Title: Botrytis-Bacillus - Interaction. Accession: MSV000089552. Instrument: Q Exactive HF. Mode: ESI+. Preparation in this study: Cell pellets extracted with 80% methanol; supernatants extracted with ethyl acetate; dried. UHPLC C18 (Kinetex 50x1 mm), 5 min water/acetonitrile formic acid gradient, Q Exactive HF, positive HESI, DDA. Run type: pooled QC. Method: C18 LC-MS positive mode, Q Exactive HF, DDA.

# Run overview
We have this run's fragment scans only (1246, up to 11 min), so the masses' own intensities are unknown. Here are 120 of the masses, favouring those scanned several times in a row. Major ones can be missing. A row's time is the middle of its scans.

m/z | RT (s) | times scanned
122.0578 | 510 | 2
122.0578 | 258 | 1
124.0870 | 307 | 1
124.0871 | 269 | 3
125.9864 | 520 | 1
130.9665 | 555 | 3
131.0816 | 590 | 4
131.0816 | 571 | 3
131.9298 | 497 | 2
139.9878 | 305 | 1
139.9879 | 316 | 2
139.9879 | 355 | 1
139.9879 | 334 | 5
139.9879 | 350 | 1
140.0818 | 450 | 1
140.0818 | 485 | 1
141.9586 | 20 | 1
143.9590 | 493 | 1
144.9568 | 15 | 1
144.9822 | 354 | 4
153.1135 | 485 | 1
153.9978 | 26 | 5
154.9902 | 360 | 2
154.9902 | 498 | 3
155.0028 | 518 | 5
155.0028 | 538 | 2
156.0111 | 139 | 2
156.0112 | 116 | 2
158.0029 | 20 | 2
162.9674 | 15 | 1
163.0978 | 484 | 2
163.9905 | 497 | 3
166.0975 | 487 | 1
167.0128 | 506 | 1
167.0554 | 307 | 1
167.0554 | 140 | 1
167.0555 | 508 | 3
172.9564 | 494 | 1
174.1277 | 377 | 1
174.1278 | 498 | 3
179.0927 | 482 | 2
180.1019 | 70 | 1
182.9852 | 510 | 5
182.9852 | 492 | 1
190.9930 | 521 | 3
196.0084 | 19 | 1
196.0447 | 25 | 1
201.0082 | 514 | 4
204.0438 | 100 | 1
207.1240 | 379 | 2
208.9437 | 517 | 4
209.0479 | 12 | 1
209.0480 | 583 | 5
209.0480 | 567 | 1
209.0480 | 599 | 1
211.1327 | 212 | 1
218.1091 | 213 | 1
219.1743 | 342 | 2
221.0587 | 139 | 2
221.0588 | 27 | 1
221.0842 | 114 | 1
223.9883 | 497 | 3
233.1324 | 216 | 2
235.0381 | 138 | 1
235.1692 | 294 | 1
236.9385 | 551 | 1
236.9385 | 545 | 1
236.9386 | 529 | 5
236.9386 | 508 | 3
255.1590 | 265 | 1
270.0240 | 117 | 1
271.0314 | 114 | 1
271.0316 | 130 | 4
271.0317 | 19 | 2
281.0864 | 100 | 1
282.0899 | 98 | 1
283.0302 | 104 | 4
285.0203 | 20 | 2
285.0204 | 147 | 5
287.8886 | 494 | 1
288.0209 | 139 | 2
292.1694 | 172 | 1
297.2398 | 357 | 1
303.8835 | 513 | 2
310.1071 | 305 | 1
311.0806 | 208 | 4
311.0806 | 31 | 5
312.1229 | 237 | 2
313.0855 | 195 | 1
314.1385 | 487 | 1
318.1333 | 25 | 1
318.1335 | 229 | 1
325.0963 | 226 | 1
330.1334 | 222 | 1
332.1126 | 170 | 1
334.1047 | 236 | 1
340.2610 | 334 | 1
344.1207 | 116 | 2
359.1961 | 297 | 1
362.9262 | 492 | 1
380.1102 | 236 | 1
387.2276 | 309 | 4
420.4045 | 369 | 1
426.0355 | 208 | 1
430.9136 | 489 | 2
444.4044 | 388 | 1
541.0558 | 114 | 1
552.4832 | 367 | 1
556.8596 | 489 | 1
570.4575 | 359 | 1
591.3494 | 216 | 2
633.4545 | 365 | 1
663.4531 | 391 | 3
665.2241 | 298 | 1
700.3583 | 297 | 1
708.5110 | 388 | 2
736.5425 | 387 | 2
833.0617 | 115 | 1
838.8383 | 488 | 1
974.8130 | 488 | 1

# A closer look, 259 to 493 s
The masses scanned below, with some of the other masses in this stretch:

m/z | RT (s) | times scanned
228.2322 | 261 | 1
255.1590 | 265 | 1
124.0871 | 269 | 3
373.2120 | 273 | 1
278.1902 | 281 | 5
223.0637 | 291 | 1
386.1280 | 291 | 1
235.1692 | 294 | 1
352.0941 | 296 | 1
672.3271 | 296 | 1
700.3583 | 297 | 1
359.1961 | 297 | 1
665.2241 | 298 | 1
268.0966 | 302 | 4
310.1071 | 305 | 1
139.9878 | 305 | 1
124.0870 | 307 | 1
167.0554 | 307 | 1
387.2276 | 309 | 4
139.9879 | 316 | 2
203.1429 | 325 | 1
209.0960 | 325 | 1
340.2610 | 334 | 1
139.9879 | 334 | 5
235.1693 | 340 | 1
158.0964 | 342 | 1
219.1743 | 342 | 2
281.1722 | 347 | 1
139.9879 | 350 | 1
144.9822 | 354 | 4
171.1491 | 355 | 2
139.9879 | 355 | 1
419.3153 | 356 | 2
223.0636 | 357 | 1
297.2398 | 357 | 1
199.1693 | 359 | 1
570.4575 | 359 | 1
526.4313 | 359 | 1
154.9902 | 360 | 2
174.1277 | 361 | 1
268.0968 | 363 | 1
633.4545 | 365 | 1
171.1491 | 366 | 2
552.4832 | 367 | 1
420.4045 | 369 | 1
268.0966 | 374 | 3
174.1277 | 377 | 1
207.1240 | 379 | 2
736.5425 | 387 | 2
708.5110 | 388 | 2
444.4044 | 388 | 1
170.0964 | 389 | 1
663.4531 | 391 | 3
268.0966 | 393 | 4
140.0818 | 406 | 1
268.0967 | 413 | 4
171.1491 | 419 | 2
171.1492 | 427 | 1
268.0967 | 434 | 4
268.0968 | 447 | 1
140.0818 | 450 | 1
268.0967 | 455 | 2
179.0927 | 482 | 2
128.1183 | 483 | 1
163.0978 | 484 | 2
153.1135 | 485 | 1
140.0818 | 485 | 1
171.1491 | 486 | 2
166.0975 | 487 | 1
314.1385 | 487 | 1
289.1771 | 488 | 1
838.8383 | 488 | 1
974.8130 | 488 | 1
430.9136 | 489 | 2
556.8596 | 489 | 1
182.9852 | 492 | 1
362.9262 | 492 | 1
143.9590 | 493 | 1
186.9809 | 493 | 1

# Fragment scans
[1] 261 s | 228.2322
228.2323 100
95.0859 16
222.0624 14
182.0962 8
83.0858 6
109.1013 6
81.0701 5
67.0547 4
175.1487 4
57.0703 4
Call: Composition C14H30NO+; not identified further. (p = 0.96).
Fragment ions:
  57.0703 C4H9+
  67.0547 C5H7+
  81.0701 C6H9+
  83.0858 C6H11+
  95.0859 C7H11+
  109.1013 C8H13+
  228.2323 C14H30NO+ (precursor)

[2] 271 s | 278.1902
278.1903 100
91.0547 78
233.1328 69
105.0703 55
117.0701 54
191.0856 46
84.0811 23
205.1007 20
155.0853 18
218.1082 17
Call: Composition C20H24N+; not identified further. (p = 1.00).
Fragment ions:
  84.0811 C5H10N+
  91.0547 C7H7+
  105.0703 C8H9+
  117.0701 C9H9+
  155.0853 C12H11+
  191.0856 C15H11+ (loss of C5H13N)
  205.1007 C16H13+ (loss of C4H11N)
  233.1328 C18H17+ (loss of C2H7N)
  278.1903 C20H24N+ (precursor)

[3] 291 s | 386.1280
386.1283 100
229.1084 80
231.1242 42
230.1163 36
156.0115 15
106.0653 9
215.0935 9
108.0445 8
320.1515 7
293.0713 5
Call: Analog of Sulfapyrazole (Cc1cc(NS(=O)(=O)c2ccc(N)cc2)n(-c2ccccc2)n1); mass difference +57.0215, +C2H3NO. Formula C18H19N5O3S, [M+H]+. The formula is firmer than the structure.
Fragment ions:
  106.0653 C7H8N+
  108.0445 C6H6NO+
  156.0115 C6H6NO2S+
  215.0935 C11H11N4O+
  229.1084 C12H13N4O+
  230.1163 C12H14N4O+•
  231.1242 C12H15N4O+
  293.0713 C12H13N4O3S+ (loss of C6H7N)
  386.1283 C18H20N5O3S+ (precursor)

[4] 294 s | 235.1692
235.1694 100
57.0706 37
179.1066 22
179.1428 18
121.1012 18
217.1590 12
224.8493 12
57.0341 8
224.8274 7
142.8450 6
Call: C15H23O2+; most likely C15H22O2 as [M+H]+. No structure assigned. (p = 0.91).
Fragment ions:
  57.0341 C3H5O+
  57.0706 C4H9+
  121.1012 C9H13+
  179.1066 C11H15O2+ (loss of C4H8)
  179.1428 C12H19O+ (loss of C3H4O)
  217.1590 C15H21O+ (loss of H2O)
  235.1694 C15H23O2+ (precursor)

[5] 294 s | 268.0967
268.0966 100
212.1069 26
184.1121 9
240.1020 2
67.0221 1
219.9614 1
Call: Composition C16H14NO3+; not identified further. (p = 1.00). Likely class: Coumarins and derivatives.
Fragment ions:
  184.1121 C13H14N+ (loss of C3O3)
  212.1069 C14H14NO+ (loss of C2O2)
  240.1020 C15H14NO2+ (loss of CO)
  268.0966 C16H14NO3+ (precursor)

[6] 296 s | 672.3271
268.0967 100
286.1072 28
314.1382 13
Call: Candidate ion formulas, none certain: C29H56NO12P2+ 0.25; C34H52NNaO9P+ 0.16. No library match.

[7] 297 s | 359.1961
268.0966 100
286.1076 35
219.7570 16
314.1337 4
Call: Best ion formula, uncertain: C20H27N2O4+. A better scan would help confirm this. Some main peaks are unassigned, so the spectrum may be mixed.

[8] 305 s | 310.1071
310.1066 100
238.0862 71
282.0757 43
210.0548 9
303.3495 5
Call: Composition C18H16NO4+; not identified further. (p = 0.98).
Candidates for C18H15NO4 [M+H]+, with the chance of each:
  ethyl 4-(1,3-dioxo-4H-isoquinolin-2-yl)benzoate, CCOC(=O)c1ccc(N2C(=O)Cc3ccccc3C2=O)cc1, p=0.08
  ethyl 2-(4-hydroxyphenyl)-4-oxoquinoline-1-carboxylate, CCOC(=O)n1c(-c2ccc(O)cc2)cc(=O)c2ccccc21, p=0.03
  ethyl N-(2-oxo-3-phenylchromen-7-yl)carbamate, CCOC(=O)Nc1ccc2cc(-c3ccccc3)c(=O)oc2c1, p=0.03
  other, p=0.86
Fragment ions:
  210.0548 C13H8NO2+
  238.0862 C15H12NO2+ (loss of C3H4O2)
  282.0757 C16H12NO4+ (loss of C2H4)
  310.1066 C18H16NO4+ (precursor)

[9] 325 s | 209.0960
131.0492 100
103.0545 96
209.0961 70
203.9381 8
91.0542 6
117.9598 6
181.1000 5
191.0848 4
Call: C15H13O+; most likely C15H12O as [M+H]+. No structure assigned. (p = 0.97).
Candidates for C15H12O [M+H]+, with the chance of each:
  Chalcone, O=C(C=Cc1ccccc1)c1ccccc1, p=0.17
  3,3-diphenylprop-1-en-1-one, O=C=CC(c1ccccc1)c1ccccc1, p=0.08
  other, p=0.75
Fragment ions:
  91.0542 C7H7+
  103.0545 C8H7+
  131.0492 C9H7O+ (loss of C6H6)
  191.0848 C15H11+ (loss of H2O)
  209.0961 C15H13O+ (precursor)

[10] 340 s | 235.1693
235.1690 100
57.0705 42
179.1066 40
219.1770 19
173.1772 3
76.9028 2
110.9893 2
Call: C15H23O2+; most likely C15H22O2 as [M+H]+. No structure assigned. (p = 0.97).
Candidates for C15H22O2 [M+H]+, with the chance of each:
  3,5-Ditert-butyl-4-hydroxybenzaldehyde, CC(C)(C)c1cc(C=O)cc(C(C)(C)C)c1O, p=0.46
  3,5-Di-tert-butylsalicylaldehyde, CC(C)(C)c1cc(C=O)c(O)c(C(C)(C)C)c1, p=0.04
  other, p=0.50
Fragment ions:
  57.0705 C4H9+
  179.1066 C11H15O2+ (loss of C4H8)
  235.1690 C15H23O2+ (precursor)

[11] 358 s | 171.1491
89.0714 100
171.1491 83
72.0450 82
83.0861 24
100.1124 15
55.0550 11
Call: C9H19N2O+; most likely C9H18N2O as [M+H]+. No structure assigned. (p = 0.90).
Candidates for C9H18N2O [M+H]+, with the chance of each:
  3-Cyclohexyl-1,1-dimethylurea, CN(C)C(=O)NC1CCCCC1, p=0.28
  other, p=0.72
Fragment ions:
  55.0550 C4H7+
  72.0450 C3H6NO+ (loss of C6H13N)
  83.0861 C6H11+ (loss of C3H8N2O)
  89.0714 C3H9N2O+ (loss of C6H10)
  100.1124 C6H14N+ (loss of C3H5NO)
  171.1491 C9H19N2O+ (precursor)

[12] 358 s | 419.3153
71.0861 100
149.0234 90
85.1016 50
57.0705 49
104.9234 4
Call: C26H43O4+; most likely C26H42O4 as [M+H]+. No structure assigned. (p = 0.98).
Fragment ions:
  57.0705 C4H9+
  71.0861 C5H11+
  85.1016 C6H13+
  149.0234 C8H5O3+

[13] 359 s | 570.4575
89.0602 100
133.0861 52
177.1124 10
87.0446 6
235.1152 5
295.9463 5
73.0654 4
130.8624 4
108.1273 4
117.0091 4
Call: C29H64NO9+; most likely C29H60O9 as [M+NH4]+. No structure assigned. (p = 0.94).
Candidates for C29H60O9 [M+NH4]+, with the chance of each:
  CCCCCCCCCCCC(C)OCCOCCOCCOCCOCCOCCOCCOCCO, p=0.26
  CCCCCCCCCCCCCOCCOCCOCCOCCOCCOCCOCCOCCO, p=0.14
  CCCCCCCCCCC(CC)OCCOCCOCCOCCOCCOCCOCCOCCO (in silico), p=0.04
  CCCCCCC(CCCCCC)OCCOCCOCCOCCOCCOCCOCCOCCO (in silico), p=0.03
  other, p=0.53
Fragment ions:
  73.0654 C4H9O+
  87.0446 C4H7O2+
  89.0602 C4H9O2+
  133.0861 C6H13O3+
  177.1124 C8H17O4+

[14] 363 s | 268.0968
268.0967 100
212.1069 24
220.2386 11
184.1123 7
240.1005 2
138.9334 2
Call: Composition C16H14NO3+; not identified further. (p = 1.00).
Fragment ions:
  184.1123 C13H14N+ (loss of C3O3)
  212.1069 C14H14NO+ (loss of C2O2)
  268.0967 C16H14NO3+ (precursor)

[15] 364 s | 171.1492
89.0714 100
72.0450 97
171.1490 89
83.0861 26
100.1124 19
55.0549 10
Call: C9H19N2O+; most likely C9H18N2O as [M+H]+. No structure assigned. (p = 0.90).
Candidates for C9H18N2O [M+H]+, with the chance of each:
  3-Cyclohexyl-1,1-dimethylurea, CN(C)C(=O)NC1CCCCC1, p=0.28
  other, p=0.72
Fragment ions:
  55.0549 C4H7+
  72.0450 C3H6NO+ (loss of C6H13N)
  83.0861 C6H11+ (loss of C3H8N2O)
  89.0714 C3H9N2O+ (loss of C6H10)
  100.1124 C6H14N+ (loss of C3H5NO)
  171.1490 C9H19N2O+ (precursor)

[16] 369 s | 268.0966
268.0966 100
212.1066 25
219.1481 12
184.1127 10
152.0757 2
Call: Best ion formula, uncertain: C16H14NO3+. (p = 0.78).
Fragment ions:
  184.1127 C13H14N+ (loss of C3O3)
  212.1066 C14H14NO+ (loss of C2O2)
  268.0966 C16H14NO3+ (precursor)

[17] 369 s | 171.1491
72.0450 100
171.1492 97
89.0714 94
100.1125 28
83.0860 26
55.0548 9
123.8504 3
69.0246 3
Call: C9H19N2O+; most likely C9H18N2O as [M+H]+. No structure assigned. (p = 0.89).
Candidates for C9H18N2O [M+H]+, with the chance of each:
  3-Cyclohexyl-1,1-dimethylurea, CN(C)C(=O)NC1CCCCC1, p=0.28
  other, p=0.72
Fragment ions:
  55.0548 C4H7+
  72.0450 C3H6NO+ (loss of C6H13N)
  83.0860 C6H11+ (loss of C3H8N2O)
  89.0714 C3H9N2O+ (loss of C6H10)
  100.1125 C6H14N+ (loss of C3H5NO)
  171.1492 C9H19N2O+ (precursor)

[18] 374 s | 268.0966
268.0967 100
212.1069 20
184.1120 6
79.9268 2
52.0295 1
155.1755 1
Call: Composition C16H14NO3+; not identified further. (p = 0.92).
Fragment ions:
  184.1120 C13H14N+ (loss of C3O3)
  212.1069 C14H14NO+ (loss of C2O2)
  268.0967 C16H14NO3+ (precursor)

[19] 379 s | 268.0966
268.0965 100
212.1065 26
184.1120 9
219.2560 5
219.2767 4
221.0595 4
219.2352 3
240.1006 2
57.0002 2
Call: Composition C16H14NO3+; not identified further. (p = 1.00). Likely class: Coumarins and derivatives.
Fragment ions:
  184.1120 C13H14N+ (loss of C3O3)
  212.1065 C14H14NO+ (loss of C2O2)
  221.0595 C15H9O2+ (loss of CH5NO)
  268.0965 C16H14NO3+ (precursor)

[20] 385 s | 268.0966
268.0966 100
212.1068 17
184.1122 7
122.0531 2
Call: Best ion formula, uncertain: C16H14NO3+. (p = 0.78).
Fragment ions:
  184.1122 C13H14N+ (loss of C3O3)
  212.1068 C14H14NO+ (loss of C2O2)
  268.0966 C16H14NO3+ (precursor)

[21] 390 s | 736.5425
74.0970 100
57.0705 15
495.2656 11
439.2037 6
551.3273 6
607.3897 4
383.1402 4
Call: Best ion formula, uncertain: C51H71NNaO+. A better scan would help confirm this. (p = 0.86).
Fragment ions:
  57.0705 C4H9+
  74.0970 C4H12N+
  439.2037 C31H28NaO+
  495.2656 C35H36NaO+

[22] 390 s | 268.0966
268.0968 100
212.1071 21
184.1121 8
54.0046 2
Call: Composition C16H14NO3+; not identified further. (p = 0.92).
Fragment ions:
  184.1121 C13H14N+ (loss of C3O3)
  212.1071 C14H14NO+ (loss of C2O2)
  268.0968 C16H14NO3+ (precursor)

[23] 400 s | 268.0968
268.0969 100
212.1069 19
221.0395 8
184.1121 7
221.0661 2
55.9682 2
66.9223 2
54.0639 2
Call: Best ion formula, uncertain: C16H14NO3+. (p = 0.86).
Fragment ions:
  184.1121 C13H14N+ (loss of C3O3)
  212.1069 C14H14NO+ (loss of C2O2)
  268.0969 C16H14NO3+ (precursor)

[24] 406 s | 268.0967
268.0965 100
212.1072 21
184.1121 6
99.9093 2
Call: Composition C16H14NO3+; not identified further. (p = 0.97).
Fragment ions:
  184.1121 C13H14N+ (loss of C3O3)
  212.1072 C14H14NO+ (loss of C2O2)
  268.0965 C16H14NO3+ (precursor)

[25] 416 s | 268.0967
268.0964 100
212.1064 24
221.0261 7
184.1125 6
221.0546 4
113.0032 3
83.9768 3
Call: Best ion formula, uncertain: C16H14NO3+. (p = 0.85).
Fragment ions:
  184.1125 C13H14N+ (loss of C3O3)
  212.1064 C14H14NO+ (loss of C2O2)
  268.0964 C16H14NO3+ (precursor)

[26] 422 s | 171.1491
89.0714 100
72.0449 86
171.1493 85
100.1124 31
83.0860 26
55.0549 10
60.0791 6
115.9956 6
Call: C9H19N2O+; most likely C9H18N2O as [M+H]+. No structure assigned. (p = 0.89).
Candidates for C9H18N2O [M+H]+, with the chance of each:
  3-Cyclohexyl-1,1-dimethylurea, CN(C)C(=O)NC1CCCCC1, p=0.28
  other, p=0.72
Fragment ions:
  55.0549 C4H7+
  72.0449 C3H6NO+ (loss of C6H13N)
  83.0860 C6H11+ (loss of C3H8N2O)
  89.0714 C3H9N2O+ (loss of C6H10)
  100.1124 C6H14N+ (loss of C3H5NO)
  171.1493 C9H19N2O+ (precursor)

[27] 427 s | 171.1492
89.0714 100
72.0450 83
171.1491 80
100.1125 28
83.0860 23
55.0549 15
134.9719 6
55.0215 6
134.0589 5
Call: C9H19N2O+; most likely C9H18N2O as [M+H]+. No structure assigned. (p = 0.88).
Candidates for C9H18N2O [M+H]+, with the chance of each:
  3-Cyclohexyl-1,1-dimethylurea, CN(C)C(=O)NC1CCCCC1, p=0.27
  other, p=0.73
Fragment ions:
  55.0549 C4H7+
  72.0450 C3H6NO+ (loss of C6H13N)
  83.0860 C6H11+ (loss of C3H8N2O)
  89.0714 C3H9N2O+ (loss of C6H10)
  100.1125 C6H14N+ (loss of C3H5NO)
  171.1491 C9H19N2O+ (precursor)

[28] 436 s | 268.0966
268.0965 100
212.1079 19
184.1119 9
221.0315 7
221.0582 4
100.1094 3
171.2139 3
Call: Best ion formula, uncertain: C16H14NO3+. (p = 0.86).
Fragment ions:
  184.1119 C13H14N+ (loss of C3O3)
  212.1079 C14H14NO+ (loss of C2O2)
  268.0965 C16H14NO3+ (precursor)

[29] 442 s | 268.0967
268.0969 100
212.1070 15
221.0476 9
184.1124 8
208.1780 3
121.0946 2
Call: Composition C16H14NO3+; not identified further. (p = 1.00).
Fragment ions:
  184.1124 C13H14N+ (loss of C3O3)
  212.1070 C14H14NO+ (loss of C2O2)
  268.0969 C16H14NO3+ (precursor)

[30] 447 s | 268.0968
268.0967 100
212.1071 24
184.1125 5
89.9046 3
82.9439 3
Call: Composition C16H14NO3+; not identified further. (p = 0.92).
Fragment ions:
  184.1125 C13H14N+ (loss of C3O3)
  212.1071 C14H14NO+ (loss of C2O2)
  268.0967 C16H14NO3+ (precursor)

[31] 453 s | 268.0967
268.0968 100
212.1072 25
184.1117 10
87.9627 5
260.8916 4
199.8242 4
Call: Composition C16H14NO3+; not identified further. (p = 0.94).
Fragment ions:
  184.1117 C13H14N+ (loss of C3O3)
  212.1072 C14H14NO+ (loss of C2O2)
  268.0968 C16H14NO3+ (precursor)

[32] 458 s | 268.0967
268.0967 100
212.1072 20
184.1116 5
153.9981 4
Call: Composition C16H14NO3+; not identified further. (p = 0.97).
Fragment ions:
  184.1116 C13H14N+ (loss of C3O3)
  212.1072 C14H14NO+ (loss of C2O2)
  268.0967 C16H14NO3+ (precursor)

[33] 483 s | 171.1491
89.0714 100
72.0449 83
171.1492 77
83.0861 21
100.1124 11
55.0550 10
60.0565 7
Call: C9H19N2O+; most likely C9H18N2O as [M+H]+. No structure assigned. (p = 0.90).
Candidates for C9H18N2O [M+H]+, with the chance of each:
  3-Cyclohexyl-1,1-dimethylurea, CN(C)C(=O)NC1CCCCC1, p=0.28
  other, p=0.72
Fragment ions:
  55.0550 C4H7+
  72.0449 C3H6NO+ (loss of C6H13N)
  83.0861 C6H11+ (loss of C3H8N2O)
  89.0714 C3H9N2O+ (loss of C6H10)
  100.1124 C6H14N+ (loss of C3H5NO)
  171.1492 C9H19N2O+ (precursor)

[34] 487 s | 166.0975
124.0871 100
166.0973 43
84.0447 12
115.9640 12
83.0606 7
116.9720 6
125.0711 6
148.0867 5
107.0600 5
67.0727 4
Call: C8H12N3O+; most likely C8H11N3O as [M+H]+. No structure assigned. (p = 0.95). Likely class: Organonitrogen compounds.
Candidates for C8H11N3O [M+H]+, with the chance of each:
  N-(4,6-dimethylpyrimidin-2-yl)acetamide, CC(=O)Nc1nc(C)cc(C)n1, p=0.05
  N-(2,5-dimethylpyrimidin-4-yl)acetamide, CC(=O)Nc1nc(C)ncc1C (in silico), p=0.05
  other, p=0.90
Fragment ions:
  83.0606 C4H7N2+ (loss of C4H5NO)
  84.0447 C4H6NO+ (loss of C4H6N2)
  107.0600 C6H7N2+ (loss of C2H5NO)
  124.0871 C6H10N3+ (loss of C2H2O)
  125.0711 C6H9N2O+ (loss of C2H3N)
  148.0867 C8H10N3+ (loss of H2O)
  166.0973 C8H12N3O+ (precursor)

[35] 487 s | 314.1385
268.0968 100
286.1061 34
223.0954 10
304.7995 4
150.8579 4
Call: Likely Coumarin 314, CCOC(=O)c1cc2cc3c4c(c2oc1=O)CCCN4CCC3 (C18H19NO4, [M+H]+). A better scan would help confirm this. (p = 0.75).
Candidates for C18H19NO4 [M+H]+, with the chance of each:
  Coumarin 314, CCOC(=O)c1cc2cc3c4c(c2oc1=O)CCCN4CCC3, p=0.75
  other, p=0.25
Fragment ions:
  268.0968 C16H14NO3+ (loss of C2H6O)

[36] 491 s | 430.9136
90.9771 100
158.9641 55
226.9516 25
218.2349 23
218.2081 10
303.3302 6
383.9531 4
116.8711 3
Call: Likely salt cluster ion. (p = 0.84)

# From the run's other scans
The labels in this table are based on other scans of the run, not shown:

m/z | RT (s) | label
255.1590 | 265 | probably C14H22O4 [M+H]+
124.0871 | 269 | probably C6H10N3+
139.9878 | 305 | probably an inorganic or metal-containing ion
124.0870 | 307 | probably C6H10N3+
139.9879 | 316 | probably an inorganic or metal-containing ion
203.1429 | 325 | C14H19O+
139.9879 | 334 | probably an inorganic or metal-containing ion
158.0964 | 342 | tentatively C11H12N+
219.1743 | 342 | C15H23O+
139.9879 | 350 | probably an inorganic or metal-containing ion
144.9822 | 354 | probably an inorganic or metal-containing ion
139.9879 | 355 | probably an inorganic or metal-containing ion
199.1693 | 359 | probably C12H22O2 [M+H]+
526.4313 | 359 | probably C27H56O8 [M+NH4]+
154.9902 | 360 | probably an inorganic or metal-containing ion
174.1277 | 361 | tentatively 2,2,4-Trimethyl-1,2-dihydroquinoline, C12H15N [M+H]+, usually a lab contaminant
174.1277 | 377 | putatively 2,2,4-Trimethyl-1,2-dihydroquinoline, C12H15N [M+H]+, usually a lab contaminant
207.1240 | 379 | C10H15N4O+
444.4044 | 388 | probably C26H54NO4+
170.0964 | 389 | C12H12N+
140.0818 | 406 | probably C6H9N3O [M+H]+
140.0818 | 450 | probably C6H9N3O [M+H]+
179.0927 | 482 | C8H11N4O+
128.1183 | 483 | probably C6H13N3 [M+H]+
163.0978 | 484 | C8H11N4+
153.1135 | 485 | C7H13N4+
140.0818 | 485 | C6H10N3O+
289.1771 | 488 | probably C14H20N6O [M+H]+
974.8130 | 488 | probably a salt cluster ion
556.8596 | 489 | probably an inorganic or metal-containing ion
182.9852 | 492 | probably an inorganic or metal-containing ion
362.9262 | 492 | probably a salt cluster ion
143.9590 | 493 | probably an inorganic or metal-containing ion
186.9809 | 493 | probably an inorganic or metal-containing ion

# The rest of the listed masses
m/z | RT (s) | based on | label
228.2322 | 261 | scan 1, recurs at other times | C14H30NO+ (perhaps background, or a peak's tail)
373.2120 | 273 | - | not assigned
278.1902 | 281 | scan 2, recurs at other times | C20H24N+ (perhaps background, or a peak's tail)
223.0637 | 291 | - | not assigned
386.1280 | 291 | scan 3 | probably C18H19N5O3S [M+H]+
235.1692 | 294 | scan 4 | probably C15H22O2 [M+H]+
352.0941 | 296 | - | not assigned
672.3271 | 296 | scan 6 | not assigned
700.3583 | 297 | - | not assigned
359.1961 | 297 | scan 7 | tentatively C20H27N2O4+ (the spectrum may be mixed)
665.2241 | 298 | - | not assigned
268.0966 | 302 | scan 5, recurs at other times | C16H14NO3+ (perhaps background, or a peak's tail)
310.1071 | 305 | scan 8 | C18H16NO4+
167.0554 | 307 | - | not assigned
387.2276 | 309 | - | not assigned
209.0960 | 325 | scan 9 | probably C15H12O [M+H]+
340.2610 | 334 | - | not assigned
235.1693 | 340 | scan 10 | probably C15H22O2 [M+H]+
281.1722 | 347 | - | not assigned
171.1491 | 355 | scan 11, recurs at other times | probably C9H18N2O [M+H]+ (perhaps background, or a peak's tail)
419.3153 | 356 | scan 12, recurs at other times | probably C26H42O4 [M+H]+ (perhaps background, or a peak's tail)
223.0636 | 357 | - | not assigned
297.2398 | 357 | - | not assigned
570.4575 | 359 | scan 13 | probably C29H60O9 [M+NH4]+
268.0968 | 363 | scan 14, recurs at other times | C16H14NO3+ (perhaps background, or a peak's tail)
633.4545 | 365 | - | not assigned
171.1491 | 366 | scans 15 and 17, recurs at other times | probably C9H18N2O [M+H]+ (perhaps background, or a peak's tail)
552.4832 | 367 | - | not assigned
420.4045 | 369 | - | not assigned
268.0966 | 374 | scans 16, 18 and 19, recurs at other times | tentatively C16H14NO3+ (perhaps background, or a peak's tail)
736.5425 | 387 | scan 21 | tentatively C51H71NNaO+
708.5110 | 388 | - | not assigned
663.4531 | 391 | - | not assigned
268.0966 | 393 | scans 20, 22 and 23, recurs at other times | tentatively C16H14NO3+ (perhaps background, or a peak's tail)
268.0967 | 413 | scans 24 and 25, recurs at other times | C16H14NO3+ (perhaps background, or a peak's tail)
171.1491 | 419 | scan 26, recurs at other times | probably C9H18N2O [M+H]+ (perhaps background, or a peak's tail)
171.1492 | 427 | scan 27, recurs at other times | probably C9H18N2O [M+H]+ (perhaps background, or a peak's tail)
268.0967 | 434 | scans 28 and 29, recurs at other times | tentatively C16H14NO3+ (perhaps background, or a peak's tail)
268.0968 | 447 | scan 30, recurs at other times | C16H14NO3+ (perhaps background, or a peak's tail)
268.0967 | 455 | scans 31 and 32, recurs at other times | C16H14NO3+ (perhaps background, or a peak's tail)
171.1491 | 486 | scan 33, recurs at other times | probably C9H18N2O [M+H]+ (perhaps background, or a peak's tail)
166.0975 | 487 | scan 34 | probably C8H11N3O [M+H]+
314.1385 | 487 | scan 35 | likely Coumarin 314, C18H19NO4 [M+H]+, usually a lab contaminant
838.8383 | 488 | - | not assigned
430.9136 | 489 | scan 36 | probably a salt cluster ion